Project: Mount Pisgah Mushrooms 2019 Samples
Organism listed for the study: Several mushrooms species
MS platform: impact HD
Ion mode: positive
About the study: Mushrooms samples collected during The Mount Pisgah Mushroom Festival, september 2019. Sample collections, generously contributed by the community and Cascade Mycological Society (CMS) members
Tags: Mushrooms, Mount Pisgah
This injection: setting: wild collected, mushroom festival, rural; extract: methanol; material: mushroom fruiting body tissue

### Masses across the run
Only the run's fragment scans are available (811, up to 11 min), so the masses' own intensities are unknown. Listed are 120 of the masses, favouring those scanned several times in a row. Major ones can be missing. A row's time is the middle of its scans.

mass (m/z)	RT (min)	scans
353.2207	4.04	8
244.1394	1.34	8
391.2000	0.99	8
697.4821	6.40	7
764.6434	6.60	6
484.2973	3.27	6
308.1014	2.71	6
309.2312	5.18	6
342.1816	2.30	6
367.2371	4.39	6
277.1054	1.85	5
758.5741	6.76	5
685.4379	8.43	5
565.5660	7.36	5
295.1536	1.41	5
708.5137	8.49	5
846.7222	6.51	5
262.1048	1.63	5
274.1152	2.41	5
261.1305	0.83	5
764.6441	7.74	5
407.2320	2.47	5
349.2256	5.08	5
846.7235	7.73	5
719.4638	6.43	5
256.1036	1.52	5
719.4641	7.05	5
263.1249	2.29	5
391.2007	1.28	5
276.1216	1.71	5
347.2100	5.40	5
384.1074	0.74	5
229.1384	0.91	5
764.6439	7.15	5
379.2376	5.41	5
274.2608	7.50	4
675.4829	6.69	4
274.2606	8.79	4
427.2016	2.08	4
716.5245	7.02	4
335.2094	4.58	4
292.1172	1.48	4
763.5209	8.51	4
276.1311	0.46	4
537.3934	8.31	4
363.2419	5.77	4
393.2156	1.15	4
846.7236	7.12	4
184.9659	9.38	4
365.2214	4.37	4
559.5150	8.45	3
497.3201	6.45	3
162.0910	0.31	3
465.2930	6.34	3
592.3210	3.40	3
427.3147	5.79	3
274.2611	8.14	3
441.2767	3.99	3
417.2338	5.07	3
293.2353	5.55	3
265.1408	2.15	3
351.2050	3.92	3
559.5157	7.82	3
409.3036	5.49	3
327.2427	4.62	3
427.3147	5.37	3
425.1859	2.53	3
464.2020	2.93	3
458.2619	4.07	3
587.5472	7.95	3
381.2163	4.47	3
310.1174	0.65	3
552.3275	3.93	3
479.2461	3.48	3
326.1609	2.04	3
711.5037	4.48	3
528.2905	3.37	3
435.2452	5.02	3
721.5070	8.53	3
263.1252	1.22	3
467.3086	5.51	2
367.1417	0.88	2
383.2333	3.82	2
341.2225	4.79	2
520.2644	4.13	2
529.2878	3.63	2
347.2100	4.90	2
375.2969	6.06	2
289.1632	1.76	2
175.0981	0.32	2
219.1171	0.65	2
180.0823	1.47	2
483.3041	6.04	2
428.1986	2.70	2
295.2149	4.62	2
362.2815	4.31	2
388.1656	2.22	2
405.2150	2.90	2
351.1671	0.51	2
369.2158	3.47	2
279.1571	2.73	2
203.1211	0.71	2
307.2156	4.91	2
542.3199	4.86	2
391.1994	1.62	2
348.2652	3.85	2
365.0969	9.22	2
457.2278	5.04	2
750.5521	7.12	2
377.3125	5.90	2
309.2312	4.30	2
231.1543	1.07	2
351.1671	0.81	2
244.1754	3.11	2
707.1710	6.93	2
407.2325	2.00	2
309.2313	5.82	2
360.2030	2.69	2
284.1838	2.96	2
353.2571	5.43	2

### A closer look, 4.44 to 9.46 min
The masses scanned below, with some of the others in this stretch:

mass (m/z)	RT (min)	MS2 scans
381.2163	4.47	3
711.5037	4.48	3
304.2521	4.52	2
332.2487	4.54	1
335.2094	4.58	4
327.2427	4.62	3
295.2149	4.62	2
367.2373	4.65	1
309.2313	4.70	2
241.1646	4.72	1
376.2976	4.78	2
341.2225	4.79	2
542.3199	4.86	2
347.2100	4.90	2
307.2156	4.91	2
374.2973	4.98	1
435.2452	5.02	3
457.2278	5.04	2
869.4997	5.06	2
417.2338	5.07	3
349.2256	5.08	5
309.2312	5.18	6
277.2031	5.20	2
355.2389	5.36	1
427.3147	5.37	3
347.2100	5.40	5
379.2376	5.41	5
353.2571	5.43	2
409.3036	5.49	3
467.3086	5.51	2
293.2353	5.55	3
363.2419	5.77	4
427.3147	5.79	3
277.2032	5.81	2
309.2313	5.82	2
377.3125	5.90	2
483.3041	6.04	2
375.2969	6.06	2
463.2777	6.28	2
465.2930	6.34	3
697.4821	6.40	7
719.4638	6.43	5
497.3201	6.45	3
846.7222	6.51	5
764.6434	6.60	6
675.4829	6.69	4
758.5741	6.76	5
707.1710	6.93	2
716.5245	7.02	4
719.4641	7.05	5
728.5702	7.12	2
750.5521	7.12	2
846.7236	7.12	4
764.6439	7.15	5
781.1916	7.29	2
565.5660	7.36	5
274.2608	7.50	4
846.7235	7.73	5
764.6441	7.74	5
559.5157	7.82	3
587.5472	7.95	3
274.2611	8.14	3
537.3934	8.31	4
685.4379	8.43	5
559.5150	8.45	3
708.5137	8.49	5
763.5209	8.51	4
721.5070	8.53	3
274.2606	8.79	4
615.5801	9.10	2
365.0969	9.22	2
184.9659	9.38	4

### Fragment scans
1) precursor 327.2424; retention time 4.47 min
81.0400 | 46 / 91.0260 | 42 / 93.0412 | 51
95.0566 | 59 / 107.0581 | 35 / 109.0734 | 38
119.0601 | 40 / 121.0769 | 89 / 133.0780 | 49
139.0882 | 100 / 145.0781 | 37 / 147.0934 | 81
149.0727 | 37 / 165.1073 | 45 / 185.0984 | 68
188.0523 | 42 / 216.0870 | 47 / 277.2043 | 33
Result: Fragments with one fitting formula: 119.0601 C7H7N2+.

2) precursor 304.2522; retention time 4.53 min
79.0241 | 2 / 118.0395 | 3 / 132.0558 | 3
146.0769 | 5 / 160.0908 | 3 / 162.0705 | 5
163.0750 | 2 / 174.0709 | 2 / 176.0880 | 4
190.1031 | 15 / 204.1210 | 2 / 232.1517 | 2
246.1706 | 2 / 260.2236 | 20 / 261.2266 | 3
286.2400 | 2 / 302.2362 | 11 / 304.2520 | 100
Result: Losses from the precursor: H2O to 286.2400.

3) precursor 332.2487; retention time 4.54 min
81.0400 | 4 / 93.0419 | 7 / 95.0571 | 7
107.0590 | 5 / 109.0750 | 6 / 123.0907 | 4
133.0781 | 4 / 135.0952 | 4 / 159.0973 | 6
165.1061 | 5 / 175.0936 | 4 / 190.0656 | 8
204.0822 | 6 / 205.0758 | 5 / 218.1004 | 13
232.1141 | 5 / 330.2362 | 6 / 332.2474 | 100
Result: No annotation.

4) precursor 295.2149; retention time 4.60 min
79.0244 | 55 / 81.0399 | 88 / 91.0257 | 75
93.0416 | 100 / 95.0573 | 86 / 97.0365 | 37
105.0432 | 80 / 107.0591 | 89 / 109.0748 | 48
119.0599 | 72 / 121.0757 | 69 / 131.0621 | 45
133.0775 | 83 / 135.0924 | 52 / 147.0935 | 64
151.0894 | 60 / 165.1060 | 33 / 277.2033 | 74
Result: Losses from the precursor: H2O to 277.2033. Fragments with one fitting formula: 121.0757 C7H9N2+, 119.0599 C7H7N2+.

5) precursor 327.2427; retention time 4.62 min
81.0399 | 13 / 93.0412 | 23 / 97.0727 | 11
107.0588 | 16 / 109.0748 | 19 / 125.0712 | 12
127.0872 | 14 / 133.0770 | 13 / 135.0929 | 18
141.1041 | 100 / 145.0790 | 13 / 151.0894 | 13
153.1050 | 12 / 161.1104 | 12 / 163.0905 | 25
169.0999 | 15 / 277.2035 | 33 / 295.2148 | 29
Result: Losses from the precursor: CH4O to 295.2148. Fragments with one fitting formula: 127.0872 C6H11N2O+, 125.0712 C6H9N2O+.

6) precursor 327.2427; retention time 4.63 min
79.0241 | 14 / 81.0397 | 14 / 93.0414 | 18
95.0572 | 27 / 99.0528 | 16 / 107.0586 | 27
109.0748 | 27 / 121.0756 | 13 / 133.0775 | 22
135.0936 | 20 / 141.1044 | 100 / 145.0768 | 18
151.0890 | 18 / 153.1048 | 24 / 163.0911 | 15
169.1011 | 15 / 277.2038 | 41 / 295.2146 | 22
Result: Losses from the precursor: CH4O to 295.2146. Fragments with one fitting formula: 169.1011 C13H13+, 121.0756 C7H9N2+.

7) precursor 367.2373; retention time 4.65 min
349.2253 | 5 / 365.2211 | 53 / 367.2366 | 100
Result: Best ion formula, uncertain: C23H31N2O2+. A better scan would help confirm this.

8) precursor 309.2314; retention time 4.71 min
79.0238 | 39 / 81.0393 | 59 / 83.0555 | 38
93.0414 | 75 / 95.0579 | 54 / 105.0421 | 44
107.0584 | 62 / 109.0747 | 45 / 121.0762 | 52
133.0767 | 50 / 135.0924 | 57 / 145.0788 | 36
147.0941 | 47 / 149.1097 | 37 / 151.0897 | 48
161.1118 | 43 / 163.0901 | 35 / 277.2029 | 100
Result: Fragments with one fitting formula: 121.0762 C7H9N2+.

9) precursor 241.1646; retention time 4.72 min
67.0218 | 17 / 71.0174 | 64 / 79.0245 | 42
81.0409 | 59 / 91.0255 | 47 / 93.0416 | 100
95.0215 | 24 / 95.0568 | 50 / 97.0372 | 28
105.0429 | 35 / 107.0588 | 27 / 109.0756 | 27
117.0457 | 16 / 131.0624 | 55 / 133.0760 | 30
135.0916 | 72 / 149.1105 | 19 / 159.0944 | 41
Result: Fragments with one fitting formula: 135.0916 C8H11N2+, 109.0756 C6H9N2+.

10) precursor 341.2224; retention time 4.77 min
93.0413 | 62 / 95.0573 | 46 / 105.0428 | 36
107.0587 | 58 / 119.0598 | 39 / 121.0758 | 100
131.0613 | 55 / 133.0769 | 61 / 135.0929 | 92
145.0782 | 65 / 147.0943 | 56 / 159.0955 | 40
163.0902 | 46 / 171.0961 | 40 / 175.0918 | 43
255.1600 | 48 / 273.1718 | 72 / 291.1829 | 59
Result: Assigned ions: 133.0769 C8H9N2+, 131.0613 C8H7N2+, 121.0758 C7H9N2+, 119.0598 C7H7N2+. Best ion formula, uncertain: C21H29N2O2+. Much of the strong signal is not assigned to this ion.

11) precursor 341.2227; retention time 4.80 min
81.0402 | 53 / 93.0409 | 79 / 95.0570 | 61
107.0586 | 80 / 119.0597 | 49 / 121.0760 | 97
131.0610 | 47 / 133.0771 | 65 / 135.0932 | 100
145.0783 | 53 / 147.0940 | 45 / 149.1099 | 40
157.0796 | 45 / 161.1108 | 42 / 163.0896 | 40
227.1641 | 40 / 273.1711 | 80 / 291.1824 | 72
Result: Fragment formulas: 131.0610 C8H7N2+, 121.0760 C7H9N2+, 119.0597 C7H7N2+. Best ion formula, uncertain: C21H29N2O2+. Much of the strong signal is not assigned to this ion.

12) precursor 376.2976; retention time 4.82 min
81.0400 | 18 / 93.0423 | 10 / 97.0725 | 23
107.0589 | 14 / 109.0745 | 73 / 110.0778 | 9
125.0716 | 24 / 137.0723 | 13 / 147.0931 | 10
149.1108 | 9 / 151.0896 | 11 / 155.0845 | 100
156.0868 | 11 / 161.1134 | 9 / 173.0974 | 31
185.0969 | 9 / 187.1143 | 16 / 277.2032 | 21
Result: Fragments with one fitting formula: 125.0716 C6H9N2O+.

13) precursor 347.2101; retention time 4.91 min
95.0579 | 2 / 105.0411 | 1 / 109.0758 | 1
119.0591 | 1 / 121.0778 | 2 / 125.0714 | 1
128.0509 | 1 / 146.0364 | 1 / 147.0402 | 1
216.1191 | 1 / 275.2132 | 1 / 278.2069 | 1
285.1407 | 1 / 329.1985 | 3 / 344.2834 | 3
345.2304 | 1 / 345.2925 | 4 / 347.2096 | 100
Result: Losses from the precursor: H2O to 329.1985. Fragments with one fitting formula: 125.0714 C6H9N2O+, 109.0758 C6H9N2+.

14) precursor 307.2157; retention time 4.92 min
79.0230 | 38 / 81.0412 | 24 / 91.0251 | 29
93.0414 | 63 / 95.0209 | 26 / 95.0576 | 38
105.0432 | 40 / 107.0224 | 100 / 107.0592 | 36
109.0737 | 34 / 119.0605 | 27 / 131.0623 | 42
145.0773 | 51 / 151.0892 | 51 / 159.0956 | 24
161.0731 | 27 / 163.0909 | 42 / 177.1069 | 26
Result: Fragments with one fitting formula: 119.0605 C7H7N2+.

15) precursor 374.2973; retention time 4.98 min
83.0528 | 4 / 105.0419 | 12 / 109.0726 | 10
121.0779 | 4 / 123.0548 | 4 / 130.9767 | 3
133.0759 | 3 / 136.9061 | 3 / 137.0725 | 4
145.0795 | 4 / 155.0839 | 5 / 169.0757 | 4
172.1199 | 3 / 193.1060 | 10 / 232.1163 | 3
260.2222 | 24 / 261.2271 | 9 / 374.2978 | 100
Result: Fragments with one fitting formula: 133.0759 C8H9N2+.

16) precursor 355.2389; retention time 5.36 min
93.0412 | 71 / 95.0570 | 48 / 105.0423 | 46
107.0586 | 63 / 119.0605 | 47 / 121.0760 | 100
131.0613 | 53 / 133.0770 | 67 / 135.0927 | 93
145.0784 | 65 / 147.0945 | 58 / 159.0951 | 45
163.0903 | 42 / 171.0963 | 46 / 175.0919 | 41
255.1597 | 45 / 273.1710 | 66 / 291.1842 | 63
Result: Assigned ions: 291.1842 C20H23N2+, 133.0770 C8H9N2+, 131.0613 C8H7N2+, 121.0760 C7H9N2+. Best ion formula, uncertain: C22H31N2O2+. Much of the strong signal is not assigned to this ion.

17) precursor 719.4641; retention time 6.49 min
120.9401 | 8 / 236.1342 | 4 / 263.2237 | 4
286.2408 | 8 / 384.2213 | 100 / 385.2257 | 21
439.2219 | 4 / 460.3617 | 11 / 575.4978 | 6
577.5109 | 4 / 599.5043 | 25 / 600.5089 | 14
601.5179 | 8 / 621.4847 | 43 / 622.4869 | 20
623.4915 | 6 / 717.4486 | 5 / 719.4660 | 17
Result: Likely the lipid PA 36:4 (C39H69O8P, [M+Na]+). A better scan would help confirm this.

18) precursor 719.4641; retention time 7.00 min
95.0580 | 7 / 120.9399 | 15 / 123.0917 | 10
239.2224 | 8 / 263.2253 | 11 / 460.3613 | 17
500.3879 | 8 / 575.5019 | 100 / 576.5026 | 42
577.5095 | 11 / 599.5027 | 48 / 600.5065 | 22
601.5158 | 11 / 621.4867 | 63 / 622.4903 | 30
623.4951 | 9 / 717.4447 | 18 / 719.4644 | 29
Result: Best ion formula, uncertain: C39H69NaO8P+. Class: Glycerophospholipids. A better scan would help confirm this.

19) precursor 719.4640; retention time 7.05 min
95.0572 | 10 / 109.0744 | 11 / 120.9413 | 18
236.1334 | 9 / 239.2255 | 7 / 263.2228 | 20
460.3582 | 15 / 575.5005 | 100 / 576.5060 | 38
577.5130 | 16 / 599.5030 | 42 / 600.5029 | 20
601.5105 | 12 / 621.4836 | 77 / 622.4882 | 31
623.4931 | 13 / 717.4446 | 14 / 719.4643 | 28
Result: Best ion formula, uncertain: C39H69NaO8P+. A better scan would help confirm this.

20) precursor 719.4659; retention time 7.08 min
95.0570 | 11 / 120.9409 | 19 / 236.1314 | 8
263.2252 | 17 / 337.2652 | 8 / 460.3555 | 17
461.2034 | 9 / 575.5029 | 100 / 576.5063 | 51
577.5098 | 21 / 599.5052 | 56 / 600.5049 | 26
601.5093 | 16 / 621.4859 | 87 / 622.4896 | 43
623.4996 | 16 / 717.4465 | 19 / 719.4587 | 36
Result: Best ion formula, uncertain: C39H69NaO8P+. A better scan would help confirm this.

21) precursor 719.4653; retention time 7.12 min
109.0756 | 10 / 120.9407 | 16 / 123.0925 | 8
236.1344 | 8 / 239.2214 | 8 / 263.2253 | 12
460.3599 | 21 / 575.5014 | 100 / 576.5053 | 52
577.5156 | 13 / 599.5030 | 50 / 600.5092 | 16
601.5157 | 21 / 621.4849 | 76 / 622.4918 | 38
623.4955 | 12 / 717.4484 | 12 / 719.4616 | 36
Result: Best ion formula, uncertain: C39H69NaO8P+. A better scan would help confirm this.

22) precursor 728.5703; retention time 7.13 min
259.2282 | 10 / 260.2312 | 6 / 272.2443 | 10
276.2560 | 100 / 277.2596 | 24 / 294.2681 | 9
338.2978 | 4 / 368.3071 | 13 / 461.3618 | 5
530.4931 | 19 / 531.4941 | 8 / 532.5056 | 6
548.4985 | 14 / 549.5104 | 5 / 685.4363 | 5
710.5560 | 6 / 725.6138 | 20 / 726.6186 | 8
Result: Best ion formula, uncertain: C41H78NO9+. A better scan would help confirm this.

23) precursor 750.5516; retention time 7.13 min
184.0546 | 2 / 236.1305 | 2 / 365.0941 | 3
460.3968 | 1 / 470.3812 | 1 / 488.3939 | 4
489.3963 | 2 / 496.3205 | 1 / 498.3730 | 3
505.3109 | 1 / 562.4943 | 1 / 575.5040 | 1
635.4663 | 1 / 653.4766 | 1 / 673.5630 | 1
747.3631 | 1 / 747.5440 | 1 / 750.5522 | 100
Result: Best ion formula, uncertain: C43H76NO9+. A better scan would help confirm this.

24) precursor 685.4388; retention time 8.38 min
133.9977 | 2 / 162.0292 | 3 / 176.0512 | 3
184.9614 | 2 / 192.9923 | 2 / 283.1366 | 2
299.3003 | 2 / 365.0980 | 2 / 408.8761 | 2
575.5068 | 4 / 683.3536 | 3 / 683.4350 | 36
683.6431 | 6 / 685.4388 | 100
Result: Best ion formula, uncertain: C42H63NaO4P+. Another ion of the same compound would help confirm this.

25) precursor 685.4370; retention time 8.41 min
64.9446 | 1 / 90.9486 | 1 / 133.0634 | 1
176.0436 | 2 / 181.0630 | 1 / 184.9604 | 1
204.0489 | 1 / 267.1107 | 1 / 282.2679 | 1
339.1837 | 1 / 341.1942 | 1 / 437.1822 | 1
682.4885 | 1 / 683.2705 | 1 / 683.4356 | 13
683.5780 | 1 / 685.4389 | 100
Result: Best ion formula, uncertain: C42H63NaO4P+. Another ion of the same compound would help confirm this.

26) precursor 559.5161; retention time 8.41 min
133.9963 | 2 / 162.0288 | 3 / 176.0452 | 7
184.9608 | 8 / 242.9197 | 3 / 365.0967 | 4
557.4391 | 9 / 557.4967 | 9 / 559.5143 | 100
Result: Reads as inorganic or metal-containing ion. A better scan would help confirm this.

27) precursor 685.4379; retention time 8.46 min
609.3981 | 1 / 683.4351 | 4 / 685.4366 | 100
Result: Ion formula C42H63NaO4P+; adduct and structure open. Another ion of the same compound would help confirm this.

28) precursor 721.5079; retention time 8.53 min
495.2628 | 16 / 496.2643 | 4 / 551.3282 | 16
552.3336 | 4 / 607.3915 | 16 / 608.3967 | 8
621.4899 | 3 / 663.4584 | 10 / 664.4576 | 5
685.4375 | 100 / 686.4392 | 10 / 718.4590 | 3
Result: Best ion formula, uncertain: C44H70N2O4P+. Another ion of the same compound would help confirm this. Much of the strong signal is not assigned to this ion.

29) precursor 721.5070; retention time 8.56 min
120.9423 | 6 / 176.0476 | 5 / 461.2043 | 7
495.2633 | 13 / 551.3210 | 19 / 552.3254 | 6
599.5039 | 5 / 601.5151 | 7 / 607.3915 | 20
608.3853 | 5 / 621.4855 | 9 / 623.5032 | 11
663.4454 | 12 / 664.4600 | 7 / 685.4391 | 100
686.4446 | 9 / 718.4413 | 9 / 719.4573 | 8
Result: Best ion formula, uncertain: C44H70N2O4P+. Another ion of the same compound would help confirm this. Much of the strong signal is not assigned to this ion.

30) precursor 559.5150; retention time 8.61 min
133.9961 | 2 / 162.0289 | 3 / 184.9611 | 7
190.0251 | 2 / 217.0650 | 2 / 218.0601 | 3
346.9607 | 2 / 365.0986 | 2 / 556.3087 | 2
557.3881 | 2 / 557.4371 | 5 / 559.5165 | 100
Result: Reads as inorganic or metal-containing ion. A better scan would help confirm this.

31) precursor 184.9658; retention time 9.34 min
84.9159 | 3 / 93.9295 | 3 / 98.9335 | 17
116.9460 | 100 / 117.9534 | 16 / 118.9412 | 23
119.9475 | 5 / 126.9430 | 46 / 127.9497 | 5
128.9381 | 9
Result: Reads as inorganic or metal-containing ion.

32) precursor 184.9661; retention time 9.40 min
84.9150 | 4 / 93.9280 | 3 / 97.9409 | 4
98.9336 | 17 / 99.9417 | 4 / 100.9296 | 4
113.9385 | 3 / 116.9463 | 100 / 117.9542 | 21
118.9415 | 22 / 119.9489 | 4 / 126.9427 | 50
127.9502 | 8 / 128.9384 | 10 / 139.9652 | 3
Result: Reads as inorganic or metal-containing ion.

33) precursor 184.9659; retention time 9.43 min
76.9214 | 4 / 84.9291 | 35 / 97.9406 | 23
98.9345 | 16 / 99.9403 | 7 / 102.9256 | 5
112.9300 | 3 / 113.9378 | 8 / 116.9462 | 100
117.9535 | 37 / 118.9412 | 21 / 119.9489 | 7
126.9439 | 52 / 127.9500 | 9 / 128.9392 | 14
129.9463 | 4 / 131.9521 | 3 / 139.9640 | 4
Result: Reads as inorganic or metal-containing ion.

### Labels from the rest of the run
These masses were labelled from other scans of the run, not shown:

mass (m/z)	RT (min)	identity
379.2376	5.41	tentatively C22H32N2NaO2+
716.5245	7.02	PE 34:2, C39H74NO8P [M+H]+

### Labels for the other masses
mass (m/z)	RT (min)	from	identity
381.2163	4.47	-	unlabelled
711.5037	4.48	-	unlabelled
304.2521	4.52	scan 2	unlabelled
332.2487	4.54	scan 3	unlabelled
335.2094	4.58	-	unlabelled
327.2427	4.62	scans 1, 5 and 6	unlabelled
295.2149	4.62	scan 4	unlabelled
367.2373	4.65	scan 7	tentatively C23H31N2O2+
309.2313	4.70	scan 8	unlabelled
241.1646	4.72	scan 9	unlabelled
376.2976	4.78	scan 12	unlabelled
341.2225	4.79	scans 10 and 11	tentatively C21H29N2O2+ (the spectrum may be mixed)
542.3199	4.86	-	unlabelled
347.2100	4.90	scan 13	unlabelled
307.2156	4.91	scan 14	unlabelled
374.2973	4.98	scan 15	unlabelled
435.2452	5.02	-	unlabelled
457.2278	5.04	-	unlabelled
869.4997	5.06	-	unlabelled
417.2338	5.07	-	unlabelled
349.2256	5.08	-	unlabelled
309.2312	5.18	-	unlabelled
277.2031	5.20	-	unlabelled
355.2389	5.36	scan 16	tentatively C22H31N2O2+ (the spectrum may be mixed)
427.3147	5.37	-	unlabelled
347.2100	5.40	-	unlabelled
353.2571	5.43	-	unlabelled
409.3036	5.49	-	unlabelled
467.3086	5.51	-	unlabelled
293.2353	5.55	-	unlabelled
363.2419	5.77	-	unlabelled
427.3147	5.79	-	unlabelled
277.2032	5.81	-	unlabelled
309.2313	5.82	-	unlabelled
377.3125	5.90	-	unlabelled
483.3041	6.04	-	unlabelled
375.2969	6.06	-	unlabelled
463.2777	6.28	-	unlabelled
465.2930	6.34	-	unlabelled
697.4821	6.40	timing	probably [M+H]+ of the molecule that gives 719.4638 (likely PA 36:4)
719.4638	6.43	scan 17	likely PA 36:4, C39H69O8P [M+Na]+
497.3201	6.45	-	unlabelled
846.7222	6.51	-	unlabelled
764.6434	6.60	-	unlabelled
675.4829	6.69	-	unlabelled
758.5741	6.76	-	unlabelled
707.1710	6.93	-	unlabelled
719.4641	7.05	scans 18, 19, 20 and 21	tentatively C39H69NaO8P+
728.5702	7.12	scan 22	tentatively C41H78NO9+
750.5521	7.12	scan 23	tentatively C43H76NO9+
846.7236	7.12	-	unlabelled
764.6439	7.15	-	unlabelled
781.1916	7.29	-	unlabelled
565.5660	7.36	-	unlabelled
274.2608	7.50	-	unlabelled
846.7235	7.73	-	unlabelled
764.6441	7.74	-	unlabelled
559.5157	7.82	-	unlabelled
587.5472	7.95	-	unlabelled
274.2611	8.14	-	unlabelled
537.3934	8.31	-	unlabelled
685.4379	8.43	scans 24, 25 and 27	tentatively C42H63NaO4P+
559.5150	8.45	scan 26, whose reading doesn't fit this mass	unlabelled
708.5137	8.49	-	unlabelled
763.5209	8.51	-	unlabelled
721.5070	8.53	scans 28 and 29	tentatively C44H70N2O4P+ (the spectrum may be mixed)
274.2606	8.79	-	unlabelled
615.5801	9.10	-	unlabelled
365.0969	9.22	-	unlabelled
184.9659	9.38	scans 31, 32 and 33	probably an inorganic or metal-containing ion

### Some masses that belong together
- At 6.43 min, 2 masses probably come from one molecule, likely PA 36:4 (C39H69O8P): 719.4638 [M+Na]+ and 697.4821 [M+H]+.